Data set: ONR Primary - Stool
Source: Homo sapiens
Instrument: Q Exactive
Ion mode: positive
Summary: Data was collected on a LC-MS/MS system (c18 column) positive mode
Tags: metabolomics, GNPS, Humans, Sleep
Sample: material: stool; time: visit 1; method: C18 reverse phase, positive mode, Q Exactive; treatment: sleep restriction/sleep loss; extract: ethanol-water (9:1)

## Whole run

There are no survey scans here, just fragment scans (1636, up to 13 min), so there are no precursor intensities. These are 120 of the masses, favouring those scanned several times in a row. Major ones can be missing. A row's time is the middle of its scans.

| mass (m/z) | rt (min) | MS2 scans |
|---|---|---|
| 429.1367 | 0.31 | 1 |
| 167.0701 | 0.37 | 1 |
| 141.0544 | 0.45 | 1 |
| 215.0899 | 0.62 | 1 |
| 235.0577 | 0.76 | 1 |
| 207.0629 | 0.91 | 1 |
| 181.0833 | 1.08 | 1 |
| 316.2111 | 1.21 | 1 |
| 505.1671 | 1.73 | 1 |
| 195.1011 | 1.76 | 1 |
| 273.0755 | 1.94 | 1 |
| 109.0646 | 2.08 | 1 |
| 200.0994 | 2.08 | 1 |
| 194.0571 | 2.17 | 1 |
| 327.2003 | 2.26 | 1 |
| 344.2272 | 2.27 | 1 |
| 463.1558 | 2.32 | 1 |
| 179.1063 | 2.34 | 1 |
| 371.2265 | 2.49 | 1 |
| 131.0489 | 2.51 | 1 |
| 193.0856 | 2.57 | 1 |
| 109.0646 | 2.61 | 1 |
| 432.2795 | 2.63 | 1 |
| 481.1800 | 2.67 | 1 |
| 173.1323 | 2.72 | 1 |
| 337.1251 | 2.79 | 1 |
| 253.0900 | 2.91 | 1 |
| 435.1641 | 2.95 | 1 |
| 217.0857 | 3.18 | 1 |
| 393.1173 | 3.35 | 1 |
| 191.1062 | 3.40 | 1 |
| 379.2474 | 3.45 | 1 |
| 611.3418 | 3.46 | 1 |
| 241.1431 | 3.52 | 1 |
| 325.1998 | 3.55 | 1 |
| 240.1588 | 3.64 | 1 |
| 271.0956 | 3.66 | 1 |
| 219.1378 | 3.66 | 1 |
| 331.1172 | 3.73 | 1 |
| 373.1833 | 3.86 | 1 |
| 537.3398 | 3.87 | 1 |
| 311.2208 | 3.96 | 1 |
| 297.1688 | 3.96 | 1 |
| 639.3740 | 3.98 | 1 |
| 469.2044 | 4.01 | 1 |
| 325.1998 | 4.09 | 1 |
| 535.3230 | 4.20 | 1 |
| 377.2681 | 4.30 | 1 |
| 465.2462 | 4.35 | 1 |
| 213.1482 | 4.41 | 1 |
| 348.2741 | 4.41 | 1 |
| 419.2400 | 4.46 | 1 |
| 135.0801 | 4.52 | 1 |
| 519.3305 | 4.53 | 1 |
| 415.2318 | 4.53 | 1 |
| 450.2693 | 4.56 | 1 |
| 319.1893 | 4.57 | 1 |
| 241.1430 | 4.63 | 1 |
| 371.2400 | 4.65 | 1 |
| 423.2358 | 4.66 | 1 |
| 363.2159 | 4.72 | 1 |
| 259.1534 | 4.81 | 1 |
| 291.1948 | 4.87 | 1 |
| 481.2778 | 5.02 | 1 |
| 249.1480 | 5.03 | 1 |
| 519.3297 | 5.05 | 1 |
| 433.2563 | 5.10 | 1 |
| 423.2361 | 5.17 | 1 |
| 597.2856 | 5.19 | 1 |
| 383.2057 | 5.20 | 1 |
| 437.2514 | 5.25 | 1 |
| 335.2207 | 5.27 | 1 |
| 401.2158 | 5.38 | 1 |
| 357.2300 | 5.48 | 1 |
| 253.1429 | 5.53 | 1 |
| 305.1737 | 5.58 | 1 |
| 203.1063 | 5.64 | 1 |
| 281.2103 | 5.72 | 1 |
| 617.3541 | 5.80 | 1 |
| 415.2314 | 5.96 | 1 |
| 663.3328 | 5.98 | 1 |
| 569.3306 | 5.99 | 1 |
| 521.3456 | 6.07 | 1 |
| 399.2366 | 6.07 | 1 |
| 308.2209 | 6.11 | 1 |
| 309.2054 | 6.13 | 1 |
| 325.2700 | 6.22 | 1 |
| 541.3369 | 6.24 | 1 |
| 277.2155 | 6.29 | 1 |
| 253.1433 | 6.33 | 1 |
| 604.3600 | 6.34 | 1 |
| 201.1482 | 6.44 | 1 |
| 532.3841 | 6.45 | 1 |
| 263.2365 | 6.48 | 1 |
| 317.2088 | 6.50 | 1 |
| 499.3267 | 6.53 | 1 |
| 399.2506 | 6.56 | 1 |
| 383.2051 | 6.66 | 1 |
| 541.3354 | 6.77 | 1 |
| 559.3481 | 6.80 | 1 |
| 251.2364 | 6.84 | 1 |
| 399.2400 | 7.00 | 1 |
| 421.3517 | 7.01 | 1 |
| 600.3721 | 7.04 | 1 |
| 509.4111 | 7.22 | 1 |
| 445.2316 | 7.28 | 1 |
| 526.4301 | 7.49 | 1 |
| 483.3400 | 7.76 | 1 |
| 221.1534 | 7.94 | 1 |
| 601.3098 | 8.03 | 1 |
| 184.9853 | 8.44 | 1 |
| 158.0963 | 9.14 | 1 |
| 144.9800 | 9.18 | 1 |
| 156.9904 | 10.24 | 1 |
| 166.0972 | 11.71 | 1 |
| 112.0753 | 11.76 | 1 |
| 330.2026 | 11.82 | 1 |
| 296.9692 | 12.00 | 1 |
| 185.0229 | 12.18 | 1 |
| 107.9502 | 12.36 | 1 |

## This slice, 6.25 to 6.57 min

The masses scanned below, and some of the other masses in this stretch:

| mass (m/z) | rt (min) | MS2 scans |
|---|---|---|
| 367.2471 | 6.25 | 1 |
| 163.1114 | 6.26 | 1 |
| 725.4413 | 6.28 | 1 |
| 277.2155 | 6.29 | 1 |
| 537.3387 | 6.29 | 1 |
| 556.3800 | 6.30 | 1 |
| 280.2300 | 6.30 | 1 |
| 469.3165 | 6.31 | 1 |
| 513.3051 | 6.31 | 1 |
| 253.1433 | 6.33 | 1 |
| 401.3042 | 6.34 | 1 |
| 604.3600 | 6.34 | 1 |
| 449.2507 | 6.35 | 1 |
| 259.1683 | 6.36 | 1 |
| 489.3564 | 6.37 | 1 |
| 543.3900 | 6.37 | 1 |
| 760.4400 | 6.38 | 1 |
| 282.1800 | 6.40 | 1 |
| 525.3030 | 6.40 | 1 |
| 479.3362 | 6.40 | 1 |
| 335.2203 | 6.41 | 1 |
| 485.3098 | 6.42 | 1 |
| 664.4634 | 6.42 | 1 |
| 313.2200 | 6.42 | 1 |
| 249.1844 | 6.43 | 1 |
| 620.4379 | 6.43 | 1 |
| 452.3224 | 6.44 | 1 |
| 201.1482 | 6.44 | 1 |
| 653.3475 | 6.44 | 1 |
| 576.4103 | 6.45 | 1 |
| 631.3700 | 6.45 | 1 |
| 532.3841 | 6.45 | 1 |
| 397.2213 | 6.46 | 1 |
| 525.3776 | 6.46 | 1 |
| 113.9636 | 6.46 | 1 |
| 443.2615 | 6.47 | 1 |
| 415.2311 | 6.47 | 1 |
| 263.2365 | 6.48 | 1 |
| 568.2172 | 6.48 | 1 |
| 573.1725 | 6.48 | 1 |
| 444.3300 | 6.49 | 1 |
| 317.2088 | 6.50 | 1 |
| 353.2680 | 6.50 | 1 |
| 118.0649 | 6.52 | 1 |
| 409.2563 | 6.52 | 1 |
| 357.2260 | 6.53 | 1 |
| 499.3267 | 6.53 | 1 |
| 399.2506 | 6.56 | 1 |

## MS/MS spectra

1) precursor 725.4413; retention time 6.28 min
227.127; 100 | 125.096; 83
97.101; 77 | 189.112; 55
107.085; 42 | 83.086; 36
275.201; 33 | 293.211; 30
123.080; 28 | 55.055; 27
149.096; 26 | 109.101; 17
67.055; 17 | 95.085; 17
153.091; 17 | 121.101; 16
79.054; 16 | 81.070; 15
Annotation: Low-mass fragments fit 153.091 C9H13O2+, 149.096 C10H13O+, 109.101 C8H13+, 107.085 C8H11+, 97.101 C7H13+, 95.085 C7H11+, 83.086 C6H11+, 81.070 C6H9+, 79.054 C6H7+, 67.055 C5H7+, 55.055 C4H7+. Ranked ion formulas (unconfirmed): C34H65N2O14+, score 0.17; C46H61O7+, score 0.11. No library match.

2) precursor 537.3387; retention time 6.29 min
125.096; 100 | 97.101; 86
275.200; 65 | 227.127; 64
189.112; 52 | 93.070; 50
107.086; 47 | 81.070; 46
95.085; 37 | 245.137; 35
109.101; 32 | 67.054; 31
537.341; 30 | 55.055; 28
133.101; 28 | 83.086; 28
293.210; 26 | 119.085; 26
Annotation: Low-mass fragments fit 133.101 C10H13+, 119.085 C9H11+, 109.101 C8H13+, 107.086 C8H11+, 97.101 C7H13+, 95.085 C7H11+, 93.070 C7H9+, 83.086 C6H11+, 81.070 C6H9+, 67.054 C5H7+, 55.055 C4H7+. Ranked ion formulas (unconfirmed): C28H50NaO8+, score 0.16. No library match.

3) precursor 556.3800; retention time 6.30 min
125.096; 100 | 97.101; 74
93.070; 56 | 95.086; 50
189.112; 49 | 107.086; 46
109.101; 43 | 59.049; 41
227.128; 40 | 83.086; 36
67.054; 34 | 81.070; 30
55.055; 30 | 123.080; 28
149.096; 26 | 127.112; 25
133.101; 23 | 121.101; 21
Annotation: Low-mass fragments fit 149.096 C10H13O+, 133.101 C10H13+, 127.112 C8H15O+, 109.101 C8H13+, 107.086 C8H11+, 97.101 C7H13+, 95.086 C7H11+, 93.070 C7H9+, 83.086 C6H11+, 81.070 C6H9+, 67.054 C5H7+, 59.049 C3H7O+, 55.055 C4H7+. No confident formula. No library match.

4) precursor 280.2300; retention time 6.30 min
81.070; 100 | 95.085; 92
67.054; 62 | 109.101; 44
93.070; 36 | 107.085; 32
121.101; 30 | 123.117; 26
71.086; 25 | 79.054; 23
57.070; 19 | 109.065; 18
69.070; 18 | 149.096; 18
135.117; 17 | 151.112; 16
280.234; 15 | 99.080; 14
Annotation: Low-mass fragments fit 79.054 C6H7+, 71.086 C5H11+, 69.070 C5H9+, 67.054 C5H7+, 57.070 C4H9+. No confident formula. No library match.

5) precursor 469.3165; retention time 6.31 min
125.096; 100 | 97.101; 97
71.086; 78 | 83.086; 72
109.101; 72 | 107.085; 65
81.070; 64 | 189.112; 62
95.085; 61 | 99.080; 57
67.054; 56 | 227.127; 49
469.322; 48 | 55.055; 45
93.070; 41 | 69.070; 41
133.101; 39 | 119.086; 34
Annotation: Low-mass fragments fit 133.101 C10H13+, 119.086 C9H11+, 109.101 C8H13+, 107.085 C8H11+, 99.080 C6H11O+, 97.101 C7H13+, 95.085 C7H11+, 93.070 C7H9+, 83.086 C6H11+, 81.070 C6H9+, 71.086 C5H11+, 69.070 C5H9+, 67.054 C5H7+. Ranked ion formulas (unconfirmed): C26H45O7+, score 0.31; C27H41N4O3+, score 0.09. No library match. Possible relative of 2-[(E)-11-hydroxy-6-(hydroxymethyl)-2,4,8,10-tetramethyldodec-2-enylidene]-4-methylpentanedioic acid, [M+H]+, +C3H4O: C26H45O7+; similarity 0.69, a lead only.

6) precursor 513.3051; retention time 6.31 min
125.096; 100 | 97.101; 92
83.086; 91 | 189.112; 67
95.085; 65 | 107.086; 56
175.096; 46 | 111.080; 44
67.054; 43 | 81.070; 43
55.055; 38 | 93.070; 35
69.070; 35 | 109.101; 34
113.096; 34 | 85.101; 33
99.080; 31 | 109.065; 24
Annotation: Ranked ion formulas (unconfirmed): C27H45O9+, score 0.80. Under C27H45O9+: assigned product ions: 189.112 C9H17O4+, 175.096 C8H15O4+, 113.096 C7H13O+, 111.080 C7H11O+, 109.101 C8H13+, 109.065 C7H9O+, 107.086 C8H11+, 99.080 C6H11O+, 97.101 C7H13+, 95.085 C7H11+, 93.070 C7H9+, 85.101 C6H13+, 83.086 C6H11+, 81.070 C6H9+, 69.070 C5H9+, 67.054 C5H7+, 55.055 C4H7+. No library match.

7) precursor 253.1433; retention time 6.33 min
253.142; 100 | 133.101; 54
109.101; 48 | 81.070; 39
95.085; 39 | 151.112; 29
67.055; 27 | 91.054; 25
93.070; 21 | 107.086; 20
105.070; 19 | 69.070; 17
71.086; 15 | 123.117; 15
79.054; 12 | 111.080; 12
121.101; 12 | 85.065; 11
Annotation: The ion is C14H21O4+.
Fragment ions: m/z 67.055 C5H7+ (C9H14O4 lost); m/z 69.070 C5H9+ (C9H12O4 lost); m/z 71.086 C5H11+ (C9H10O4 lost); m/z 79.054 C6H7+ (C8H14O4 lost); m/z 81.070 C6H9+ (C8H12O4 lost); m/z 85.065 C5H9O+ (C9H12O3 lost); m/z 91.054 C7H7+ (C7H14O4 lost); m/z 93.070 C7H9+ (C7H12O4 lost); m/z 95.085 C7H11+ (C7H10O4 lost); m/z 105.070 C8H9+ (C6H12O4 lost); m/z 107.086 C8H11+ (C6H10O4 lost); m/z 109.101 C8H13+ (C6H8O4 lost); m/z 111.080 C7H11O+ (C7H10O3 lost); m/z 123.117 C9H15+ (C5H6O4 lost); m/z 133.101 C10H13+ (C4H8O4 lost); m/z 151.112 C10H15O+ (C4H6O3 lost); m/z 253.142 precursor

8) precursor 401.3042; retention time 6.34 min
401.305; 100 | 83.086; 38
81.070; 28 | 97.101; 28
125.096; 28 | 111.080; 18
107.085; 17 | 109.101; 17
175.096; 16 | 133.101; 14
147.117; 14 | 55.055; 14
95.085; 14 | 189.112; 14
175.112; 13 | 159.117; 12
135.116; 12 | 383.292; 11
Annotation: Ion formula probably C26H41O3+.
Fragment ions: m/z 55.055 C4H7+; m/z 81.070 C6H9+; m/z 83.086 C6H11+; m/z 95.085 C7H11+; m/z 97.101 C7H13+; m/z 107.085 C8H11+; m/z 109.101 C8H13+; m/z 111.080 C7H11O+; m/z 133.101 C10H13+; m/z 135.116 C10H15+; m/z 147.117 C11H15+; m/z 159.117 C12H15+; m/z 175.112 C12H15O+; m/z 401.305 precursor

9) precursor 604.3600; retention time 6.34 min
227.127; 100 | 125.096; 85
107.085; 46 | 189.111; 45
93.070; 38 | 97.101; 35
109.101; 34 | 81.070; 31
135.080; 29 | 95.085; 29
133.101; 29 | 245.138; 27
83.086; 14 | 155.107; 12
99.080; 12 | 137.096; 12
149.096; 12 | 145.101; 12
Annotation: Ranked ion formulas (unconfirmed): C30H55NO9P+, score 0.65; C37H50NO6+, score 0.09. The first would be C30H54NO9P as [M+H]+. Under C30H55NO9P+: peaks explained: 245.138 C12H21O5+, 227.127 C12H19O4+, 189.111 C9H17O4+, 155.107 C9H15O2+, 149.096 C10H13O+, 145.101 C11H13+, 137.096 C9H13O+, 133.101 C10H13+, 109.101 C8H13+, 107.085 C8H11+, 99.080 C6H11O+, 97.101 C7H13+, 95.085 C7H11+, 93.070 C7H9+, 83.086 C6H11+, 81.070 C6H9+. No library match.

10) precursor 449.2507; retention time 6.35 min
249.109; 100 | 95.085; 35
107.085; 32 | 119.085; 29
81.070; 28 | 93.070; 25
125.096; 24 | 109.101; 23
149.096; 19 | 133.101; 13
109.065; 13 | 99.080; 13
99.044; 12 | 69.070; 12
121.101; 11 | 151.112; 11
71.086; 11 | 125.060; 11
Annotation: Low-mass fragments fit 151.112 C10H15O+, 149.096 C10H13O+, 133.101 C10H13+, 125.060 C7H9O2+, 119.085 C9H11+, 109.101 C8H13+, 109.065 C7H9O+, 107.085 C8H11+, 99.080 C6H11O+, 99.044 C5H7O2+, 95.085 C7H11+, 93.070 C7H9+, 81.070 C6H9+, 71.086 C5H11+, 69.070 C5H9+. Ranked ion formulas (unconfirmed): C23H38NaO7+, score 0.11. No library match.

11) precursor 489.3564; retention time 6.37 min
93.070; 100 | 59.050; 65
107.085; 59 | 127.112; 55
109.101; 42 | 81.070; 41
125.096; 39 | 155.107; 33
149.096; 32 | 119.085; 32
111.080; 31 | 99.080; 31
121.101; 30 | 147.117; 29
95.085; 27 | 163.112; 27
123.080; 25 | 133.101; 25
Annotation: The ion is C30H49O5+. Likely class: Prenol lipids.
Fragment ions: m/z 59.050 C3H7O+; m/z 81.070 C6H9+; m/z 93.070 C7H9+; m/z 95.085 C7H11+; m/z 99.080 C6H11O+; m/z 107.085 C8H11+; m/z 109.101 C8H13+; m/z 111.080 C7H11O+; m/z 119.085 C9H11+; m/z 127.112 C8H15O+; m/z 133.101 C10H13+; m/z 147.117 C11H15+; m/z 149.096 C10H13O+; m/z 155.107 C9H15O2+; m/z 163.112 C11H15O+

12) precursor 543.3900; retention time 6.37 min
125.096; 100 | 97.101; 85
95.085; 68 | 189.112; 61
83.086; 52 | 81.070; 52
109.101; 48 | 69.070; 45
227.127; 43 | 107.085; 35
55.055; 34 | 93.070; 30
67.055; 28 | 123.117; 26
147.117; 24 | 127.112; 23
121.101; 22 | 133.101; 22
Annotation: Ion formula probably C30H55O8+.
Fragment ions: m/z 55.055 C4H7+; m/z 67.055 C5H7+; m/z 69.070 C5H9+; m/z 81.070 C6H9+; m/z 83.086 C6H11+; m/z 93.070 C7H9+; m/z 95.085 C7H11+; m/z 97.101 C7H13+; m/z 107.085 C8H11+; m/z 109.101 C8H13+; m/z 123.117 C9H15+; m/z 127.112 C8H15O+; m/z 133.101 C10H13+; m/z 147.117 C11H15+; m/z 189.112 C9H17O4+; m/z 227.127 C12H19O4+

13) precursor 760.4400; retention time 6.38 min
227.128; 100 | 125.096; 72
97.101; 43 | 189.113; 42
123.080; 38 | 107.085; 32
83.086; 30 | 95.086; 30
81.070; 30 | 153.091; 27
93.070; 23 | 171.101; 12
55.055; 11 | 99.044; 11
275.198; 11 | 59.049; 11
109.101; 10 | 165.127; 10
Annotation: Low-mass fragments fit 171.101 C9H15O3+, 153.091 C9H13O2+, 109.101 C8H13+, 107.085 C8H11+, 99.044 C5H7O2+, 97.101 C7H13+, 95.086 C7H11+, 93.070 C7H9+, 83.086 C6H11+, 81.070 C6H9+, 59.049 C3H7O+. No confident formula. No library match.

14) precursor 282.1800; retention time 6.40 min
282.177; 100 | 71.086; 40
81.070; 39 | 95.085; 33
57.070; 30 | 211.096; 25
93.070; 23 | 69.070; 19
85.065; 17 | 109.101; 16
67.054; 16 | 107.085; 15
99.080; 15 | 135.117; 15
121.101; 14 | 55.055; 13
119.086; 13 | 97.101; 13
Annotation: Low-mass fragments fit 135.117 C10H15+, 119.086 C9H11+, 109.101 C8H13+, 107.085 C8H11+, 99.080 C6H11O+, 97.101 C7H13+, 95.085 C7H11+, 93.070 C7H9+, 85.065 C5H9O+, 81.070 C6H9+, 71.086 C5H11+, 69.070 C5H9+, 67.054 C5H7+, 55.055 C4H7+. Ranked ion formulas (unconfirmed): C14H24N3O3+, score 0.27. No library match.

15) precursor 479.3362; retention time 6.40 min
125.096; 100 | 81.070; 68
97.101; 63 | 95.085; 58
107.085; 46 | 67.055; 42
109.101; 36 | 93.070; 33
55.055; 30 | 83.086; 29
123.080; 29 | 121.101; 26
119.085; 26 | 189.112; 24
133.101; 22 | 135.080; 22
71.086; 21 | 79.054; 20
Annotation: The ion is C28H47O6+.
Fragment ions: m/z 55.055 C4H7+; m/z 67.055 C5H7+; m/z 71.086 C5H11+; m/z 79.054 C6H7+; m/z 81.070 C6H9+; m/z 83.086 C6H11+; m/z 93.070 C7H9+; m/z 95.085 C7H11+; m/z 97.101 C7H13+; m/z 107.085 C8H11+; m/z 109.101 C8H13+; m/z 119.085 C9H11+; m/z 133.101 C10H13+; m/z 189.112 C9H17O4+

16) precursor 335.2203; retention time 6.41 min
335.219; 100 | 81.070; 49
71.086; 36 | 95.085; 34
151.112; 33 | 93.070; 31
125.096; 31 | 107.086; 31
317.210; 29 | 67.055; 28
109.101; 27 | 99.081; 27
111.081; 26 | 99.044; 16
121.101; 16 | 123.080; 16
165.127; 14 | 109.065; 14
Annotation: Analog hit: FA 18:3;O2 | [M+H-H2O]+ | delta +42.0106 | +C2H2O. That gives C20H31O4+. The scaffold is a hypothesis.
Fragment ions: m/z 67.055 C5H7+; m/z 81.070 C6H9+; m/z 93.070 C7H9+; m/z 95.085 C7H11+; m/z 99.044 C5H7O2+; m/z 107.086 C8H11+; m/z 109.065 C7H9O+; m/z 109.101 C8H13+; m/z 111.081 C7H11O+; m/z 151.112 C10H15O+ (C10H16O3 lost); m/z 165.127 C11H17O+ (C9H14O3 lost); m/z 317.210 C20H29O3+ (H2O lost); m/z 335.219 precursor

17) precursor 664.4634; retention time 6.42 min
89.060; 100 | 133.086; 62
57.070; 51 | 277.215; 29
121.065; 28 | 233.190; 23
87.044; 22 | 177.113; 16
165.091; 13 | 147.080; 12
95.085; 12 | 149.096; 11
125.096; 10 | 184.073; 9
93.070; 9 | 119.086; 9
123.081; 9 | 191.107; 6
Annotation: C34H66NO11+; most likely C34H62O11 as [M+NH4]+. No structure assigned.
Possible structures for C34H62O11 [M+NH4]+ (probability): Oxtoxynol-10, CC(C)(C)CC(C)(C)c1ccc(OCCOCCOCCOCCOCCOCCOCCOCCOCCOCCO)cc1: 0.48; CCCCCCCCc1ccc(OCCOCCOCCOCCOCCOCCOCCOCCOCCOCCO)cc1: 0.10; other: 0.42
Fragment ions: m/z 57.070 C4H9+; m/z 87.044 C4H7O2+; m/z 89.060 C4H9O2+; m/z 93.070 C7H9+; m/z 95.085 C7H11+; m/z 119.086 C9H11+; m/z 121.065 C8H9O+; m/z 133.086 C6H13O3+; m/z 147.080 C10H11O+; m/z 149.096 C10H13O+; m/z 165.091 C10H13O2+; m/z 177.113 C8H17O4+; m/z 191.107 C12H15O2+; m/z 233.190 C16H25O+; m/z 277.215 C18H29O2+

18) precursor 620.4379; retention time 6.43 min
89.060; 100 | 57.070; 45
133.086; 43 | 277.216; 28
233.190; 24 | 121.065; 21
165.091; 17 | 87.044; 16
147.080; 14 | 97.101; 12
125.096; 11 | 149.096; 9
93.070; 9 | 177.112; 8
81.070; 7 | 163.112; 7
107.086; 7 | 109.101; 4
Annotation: Level 3: related to the [M+NH4]+ ion of Nonoxynol-9, CCCCCCCCCc1ccc(OCCOCCOCCOCCOCCOCCOCCOCCOCCO)cc1, with -CH2 (-14.0157 Da). So [M+NH4]+ of C32H58O10. Likely change: one CH2 fewer (demethylated form or lower homolog). The formula is firmer than the structure.
Fragment ions: m/z 57.070 C4H9+; m/z 87.044 C4H7O2+; m/z 89.060 C4H9O2+; m/z 93.070 C7H9+; m/z 121.065 C8H9O+; m/z 133.086 C6H13O3+; m/z 147.080 C10H11O+; m/z 149.096 C10H13O+; m/z 163.112 C11H15O+; m/z 165.091 C10H13O2+; m/z 177.112 C8H17O4+; m/z 233.190 C16H25O+; m/z 277.216 C18H29O2+

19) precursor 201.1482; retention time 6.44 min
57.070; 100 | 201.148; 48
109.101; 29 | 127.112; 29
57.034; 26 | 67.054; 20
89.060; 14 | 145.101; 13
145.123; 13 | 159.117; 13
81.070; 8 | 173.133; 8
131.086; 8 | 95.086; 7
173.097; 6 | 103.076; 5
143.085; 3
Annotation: The ion is C11H21O3+.
Fragment ions: m/z 57.034 C3H5O+ (C8H16O2 lost); m/z 57.070 C4H9+ (C7H12O3 lost); m/z 67.054 C5H7+ (C6H14O3 lost); m/z 81.070 C6H9+ (C5H12O3 lost); m/z 95.086 C7H11+ (C4H10O3 lost); m/z 103.076 C5H11O2+ (C6H10O lost); m/z 109.101 C8H13+ (C3H8O3 lost); m/z 127.112 C8H15O+ (C3H6O2 lost); m/z 131.086 C10H11+; m/z 145.123 C8H17O2+ (C3H4O lost); m/z 201.148 precursor

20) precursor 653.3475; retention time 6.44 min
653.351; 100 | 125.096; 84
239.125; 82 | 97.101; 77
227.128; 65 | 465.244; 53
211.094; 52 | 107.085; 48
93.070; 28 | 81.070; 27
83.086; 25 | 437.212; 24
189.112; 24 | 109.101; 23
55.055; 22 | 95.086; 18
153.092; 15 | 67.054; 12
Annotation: C32H54NaO12+; most likely C32H54O12 as [M+Na]+. No structure assigned.
Fragment ions: m/z 55.055 C4H7+; m/z 67.054 C5H7+; m/z 81.070 C6H9+; m/z 83.086 C6H11+; m/z 93.070 C7H9+; m/z 95.086 C7H11+; m/z 97.101 C7H13+; m/z 107.085 C8H11+; m/z 109.101 C8H13+; m/z 153.092 C9H13O2+; m/z 189.112 C9H17O4+; m/z 211.094 C9H16NaO4+; m/z 227.128 C12H19O4+; m/z 239.125 C11H20NaO4+; m/z 653.351 precursor

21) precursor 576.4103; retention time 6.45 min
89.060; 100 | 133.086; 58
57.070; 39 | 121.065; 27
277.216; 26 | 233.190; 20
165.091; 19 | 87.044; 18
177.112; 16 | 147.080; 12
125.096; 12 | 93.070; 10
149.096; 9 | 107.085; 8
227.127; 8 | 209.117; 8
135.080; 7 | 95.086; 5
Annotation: Tentatively Anapoe-X-114, CC(C)(C)CC(C)(C)c1ccc(OCCOCCOCCOCCOCCOCCOCCOCCO)cc1 (C30H54O9, [M+NH4]+).
Possible structures for C30H54O9 [M+NH4]+ (probability): Anapoe-X-114, CC(C)(C)CC(C)(C)c1ccc(OCCOCCOCCOCCOCCOCCOCCOCCO)cc1: 0.51; CCCCCCCCc1ccc(OCCOCCOCCOCCOCCOCCOCCOCCO)cc1: 0.11; other: 0.38
Fragment ions: m/z 57.070 C4H9+; m/z 87.044 C4H7O2+; m/z 89.060 C4H9O2+; m/z 93.070 C7H9+; m/z 95.086 C7H11+; m/z 107.085 C8H11+; m/z 121.065 C8H9O+; m/z 133.086 C6H13O3+; m/z 147.080 C10H11O+; m/z 149.096 C10H13O+; m/z 165.091 C10H13O2+; m/z 177.112 C8H17O4+; m/z 209.117 C12H17O3+; m/z 227.127 C12H19O4+; m/z 233.190 C16H25O+; m/z 277.216 C18H29O2+

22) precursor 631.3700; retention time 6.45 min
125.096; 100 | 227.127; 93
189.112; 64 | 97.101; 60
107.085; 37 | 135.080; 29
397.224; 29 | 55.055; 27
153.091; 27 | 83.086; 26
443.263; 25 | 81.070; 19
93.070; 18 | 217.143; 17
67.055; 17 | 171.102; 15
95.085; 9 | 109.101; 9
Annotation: Ion formula probably C32H55O12+. This scan alone may not settle the call.
Fragment ions: m/z 55.055 C4H7+; m/z 67.055 C5H7+; m/z 81.070 C6H9+; m/z 83.086 C6H11+; m/z 93.070 C7H9+; m/z 95.085 C7H11+; m/z 97.101 C7H13+; m/z 107.085 C8H11+; m/z 109.101 C8H13+; m/z 153.091 C9H13O2+; m/z 171.102 C9H15O3+; m/z 189.112 C9H17O4+; m/z 217.143 C11H21O4+; m/z 227.127 C12H19O4+; m/z 443.263 C23H39O8+ (C9H16O4 lost)

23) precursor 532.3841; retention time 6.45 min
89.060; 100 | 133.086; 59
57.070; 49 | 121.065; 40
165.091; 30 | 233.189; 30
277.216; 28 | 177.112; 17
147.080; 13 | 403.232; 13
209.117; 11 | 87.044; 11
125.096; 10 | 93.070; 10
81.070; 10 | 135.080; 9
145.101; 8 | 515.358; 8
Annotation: [M+NH4]+ of C28H50O8, probably CC(C)(C)CC(C)(C)c1ccc(OCCOCCOCCOCCOCCOCCOCCO)cc1. Likely class: Benzene and substituted derivatives.
Possible structures for C28H50O8 [M+NH4]+ (probability): CC(C)(C)CC(C)(C)c1ccc(OCCOCCOCCOCCOCCOCCOCCO)cc1: 0.76; other: 0.24
Fragment ions: m/z 57.070 C4H9+; m/z 81.070 C6H9+; m/z 87.044 C4H7O2+; m/z 93.070 C7H9+; m/z 121.065 C8H9O+; m/z 145.101 C11H13+; m/z 147.080 C10H11O+; m/z 165.091 C10H13O2+; m/z 209.117 C12H17O3+; m/z 233.189 C16H25O+; m/z 277.216 C18H29O2+; m/z 403.232 C20H35O8+ (C8H19N lost); m/z 515.358 C28H51O8+ (NH3 lost)

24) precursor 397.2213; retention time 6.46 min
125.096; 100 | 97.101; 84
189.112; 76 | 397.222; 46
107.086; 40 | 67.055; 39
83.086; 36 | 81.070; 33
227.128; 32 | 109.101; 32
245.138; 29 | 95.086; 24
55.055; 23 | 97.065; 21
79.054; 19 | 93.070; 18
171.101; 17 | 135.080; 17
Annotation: The ion is C21H33O7+. This ion alone may not settle the call.
Fragment ions: m/z 55.055 C4H7+; m/z 67.055 C5H7+; m/z 79.054 C6H7+; m/z 81.070 C6H9+; m/z 83.086 C6H11+; m/z 93.070 C7H9+; m/z 95.086 C7H11+; m/z 97.065 C6H9O+; m/z 97.101 C7H13+; m/z 107.086 C8H11+; m/z 109.101 C8H13+; m/z 171.101 C9H15O3+; m/z 189.112 C9H17O4+; m/z 227.128 C12H19O4+ (C9H14O3 lost); m/z 245.138 C12H21O5+ (C9H12O2 lost); m/z 397.222 precursor

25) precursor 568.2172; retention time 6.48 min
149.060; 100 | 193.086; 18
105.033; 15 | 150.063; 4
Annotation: C30H34NO10+; most likely C30H30O10 as [M+NH4]+. No structure assigned.
Possible structures for C30H30O10 [M+NH4]+ (probability): O=C(OCCOCCOC(=O)c1ccccc1C(=O)OCCOCCOC(=O)c1ccccc1)c1ccccc1 (in silico): 0.19; other: 0.81
Fragment ions: m/z 105.033 C7H5O+; m/z 149.060 C9H9O2+; m/z 193.086 C11H13O3+

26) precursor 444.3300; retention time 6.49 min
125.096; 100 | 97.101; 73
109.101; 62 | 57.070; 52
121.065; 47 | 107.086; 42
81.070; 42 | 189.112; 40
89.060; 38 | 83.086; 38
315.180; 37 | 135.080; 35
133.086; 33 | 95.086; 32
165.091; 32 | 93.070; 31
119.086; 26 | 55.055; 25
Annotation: Ion formula probably C24H46NO6+.
Fragment ions: m/z 55.055 C4H7+; m/z 57.070 C4H9+; m/z 81.070 C6H9+; m/z 83.086 C6H11+; m/z 93.070 C7H9+; m/z 95.086 C7H11+; m/z 97.101 C7H13+; m/z 107.086 C8H11+; m/z 109.101 C8H13+; m/z 119.086 C9H11+; m/z 121.065 C8H9O+; m/z 165.091 C10H13O2+; m/z 189.112 C9H17O4+; m/z 315.180 C16H27O6+ (C8H19N lost)

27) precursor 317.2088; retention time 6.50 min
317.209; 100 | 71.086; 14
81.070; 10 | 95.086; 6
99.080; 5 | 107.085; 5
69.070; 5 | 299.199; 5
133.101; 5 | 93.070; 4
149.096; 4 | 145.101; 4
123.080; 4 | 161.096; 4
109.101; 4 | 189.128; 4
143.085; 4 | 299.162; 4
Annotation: Ion formula probably C18H30NaO3+. This ion alone may not settle the call.
Fragment ions: m/z 69.070 C5H9+; m/z 71.086 C5H11+; m/z 81.070 C6H9+; m/z 93.070 C7H9+; m/z 95.086 C7H11+; m/z 99.080 C6H11O+; m/z 107.085 C8H11+; m/z 109.101 C8H13+; m/z 133.101 C10H13+ (C8H17NaO3 lost); m/z 143.085 C11H11+; m/z 145.101 C11H13+; m/z 149.096 C10H13O+ (C8H17NaO2 lost); m/z 161.096 C11H13O+; m/z 189.128 C13H17O+; m/z 317.209 precursor

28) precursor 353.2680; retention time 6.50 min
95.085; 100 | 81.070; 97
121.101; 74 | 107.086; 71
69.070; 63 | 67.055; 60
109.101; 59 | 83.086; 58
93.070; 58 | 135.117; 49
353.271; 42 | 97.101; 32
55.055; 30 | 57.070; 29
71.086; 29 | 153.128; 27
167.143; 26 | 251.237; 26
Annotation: Tentatively the lipid MG 18:3 (C21H36O4, [M+H]+).
Fragment ions: m/z 55.055 C4H7+; m/z 57.070 C4H9+; m/z 67.055 C5H7+; m/z 69.070 C5H9+; m/z 71.086 C5H11+; m/z 81.070 C6H9+; m/z 83.086 C6H11+; m/z 93.070 C7H9+; m/z 95.085 C7H11+; m/z 97.101 C7H13+; m/z 107.086 C8H11+; m/z 109.101 C8H13+; m/z 135.117 C10H15+; m/z 153.128 C10H17O+; m/z 167.143 C11H19O+ (C10H18O3 lost); m/z 251.237 C17H31O+ (C4H6O3 lost); m/z 353.271 precursor

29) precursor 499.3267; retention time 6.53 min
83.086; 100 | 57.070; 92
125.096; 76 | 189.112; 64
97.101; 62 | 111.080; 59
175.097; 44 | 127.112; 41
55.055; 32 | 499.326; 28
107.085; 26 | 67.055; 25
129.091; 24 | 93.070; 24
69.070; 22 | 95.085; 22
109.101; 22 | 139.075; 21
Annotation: Ion formula probably C28H43N4O4+. This spectrum alone may not be enough to confirm it.
Possible structures for C28H42N4O4 [M+H]+ (probability): O=C(CCc1ccccc1O)NCCCNCCCCNCCCNC(=O)CCc1ccccc1O: 0.09; NCCCNCCCCN(CCCNC(=O)CCc1ccc(O)cc1)C(=O)CCc1ccc(O)cc1 (in silico): 0.04; other: 0.87
Fragment ions: m/z 55.055 C4H7+; m/z 57.070 C4H9+; m/z 67.055 C5H7+; m/z 69.070 C5H9+; m/z 83.086 C6H11+; m/z 93.070 C7H9+; m/z 95.085 C7H11+; m/z 97.101 C7H13+; m/z 107.085 C8H11+; m/z 109.101 C8H13+; m/z 111.080 C7H11O+; m/z 127.112 C8H15O+; m/z 129.091 C7H13O2+; m/z 139.075 C8H11O2+; m/z 175.097 C8H15O4+; m/z 189.112 C9H17O4+; m/z 499.326 precursor

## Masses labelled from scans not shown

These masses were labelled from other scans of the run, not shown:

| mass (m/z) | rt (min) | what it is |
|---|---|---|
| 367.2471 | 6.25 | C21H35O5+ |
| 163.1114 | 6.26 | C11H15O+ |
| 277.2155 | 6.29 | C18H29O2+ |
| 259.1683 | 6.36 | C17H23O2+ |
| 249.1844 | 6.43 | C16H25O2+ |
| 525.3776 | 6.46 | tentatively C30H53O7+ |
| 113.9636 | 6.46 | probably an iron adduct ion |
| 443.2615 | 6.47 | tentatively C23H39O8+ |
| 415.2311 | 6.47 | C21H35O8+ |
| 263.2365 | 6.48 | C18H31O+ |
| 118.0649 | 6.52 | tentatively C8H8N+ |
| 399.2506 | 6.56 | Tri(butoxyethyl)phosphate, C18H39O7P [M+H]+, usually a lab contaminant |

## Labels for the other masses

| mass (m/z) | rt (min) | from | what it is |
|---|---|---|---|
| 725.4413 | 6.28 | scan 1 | no label |
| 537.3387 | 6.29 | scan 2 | no label |
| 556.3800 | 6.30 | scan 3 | no label |
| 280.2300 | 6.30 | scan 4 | no label |
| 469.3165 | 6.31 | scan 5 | no label |
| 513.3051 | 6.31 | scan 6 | no label |
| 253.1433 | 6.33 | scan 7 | C14H21O4+ |
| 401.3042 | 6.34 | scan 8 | tentatively C26H41O3+ |
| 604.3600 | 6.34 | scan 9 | no label |
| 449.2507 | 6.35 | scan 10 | no label |
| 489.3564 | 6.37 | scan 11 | C30H49O5+ |
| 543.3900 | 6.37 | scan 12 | tentatively C30H55O8+ |
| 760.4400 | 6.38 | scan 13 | no label |
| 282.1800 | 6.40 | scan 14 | no label |
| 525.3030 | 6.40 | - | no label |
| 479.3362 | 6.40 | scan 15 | C28H47O6+ |
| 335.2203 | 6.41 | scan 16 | C20H31O4+ |
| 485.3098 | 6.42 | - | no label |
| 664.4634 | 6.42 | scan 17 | probably C34H62O11 [M+NH4]+ |
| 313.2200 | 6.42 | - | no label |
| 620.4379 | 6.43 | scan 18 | probably C32H58O10 [M+NH4]+ |
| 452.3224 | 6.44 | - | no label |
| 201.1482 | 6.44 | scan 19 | C11H21O3+ |
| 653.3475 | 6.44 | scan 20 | probably C32H54O12 [M+Na]+ |
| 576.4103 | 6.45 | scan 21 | tentatively Anapoe-X-114, C30H54O9 [M+NH4]+, usually a lab contaminant |
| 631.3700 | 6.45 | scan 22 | tentatively C32H55O12+ |
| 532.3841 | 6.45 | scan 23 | likely CC(C)(C)CC(C)(C)c1ccc(OCCOCCOCCOCCOCCOCCOCCO)cc1, C28H50O8 [M+NH4]+, usually a lab contaminant |
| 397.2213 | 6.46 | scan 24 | probably C21H33O7+ |
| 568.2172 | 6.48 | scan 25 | probably C30H30O10 [M+NH4]+ |
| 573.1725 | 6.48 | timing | probably [M+Na]+ of the molecule that gives 568.2172 (C30H30O10) |
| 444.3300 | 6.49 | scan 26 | tentatively C24H46NO6+ |
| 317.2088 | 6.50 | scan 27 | tentatively C18H30NaO3+ |
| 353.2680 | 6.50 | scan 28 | tentatively MG 18:3, C21H36O4 [M+H]+ |
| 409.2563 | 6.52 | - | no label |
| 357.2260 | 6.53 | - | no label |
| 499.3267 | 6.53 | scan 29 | tentatively C28H43N4O4+ |

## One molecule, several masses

- At 6.48 min, 2 masses probably come from one molecule, C30H30O10: 568.2172 [M+NH4]+ and 573.1725 [M+Na]+.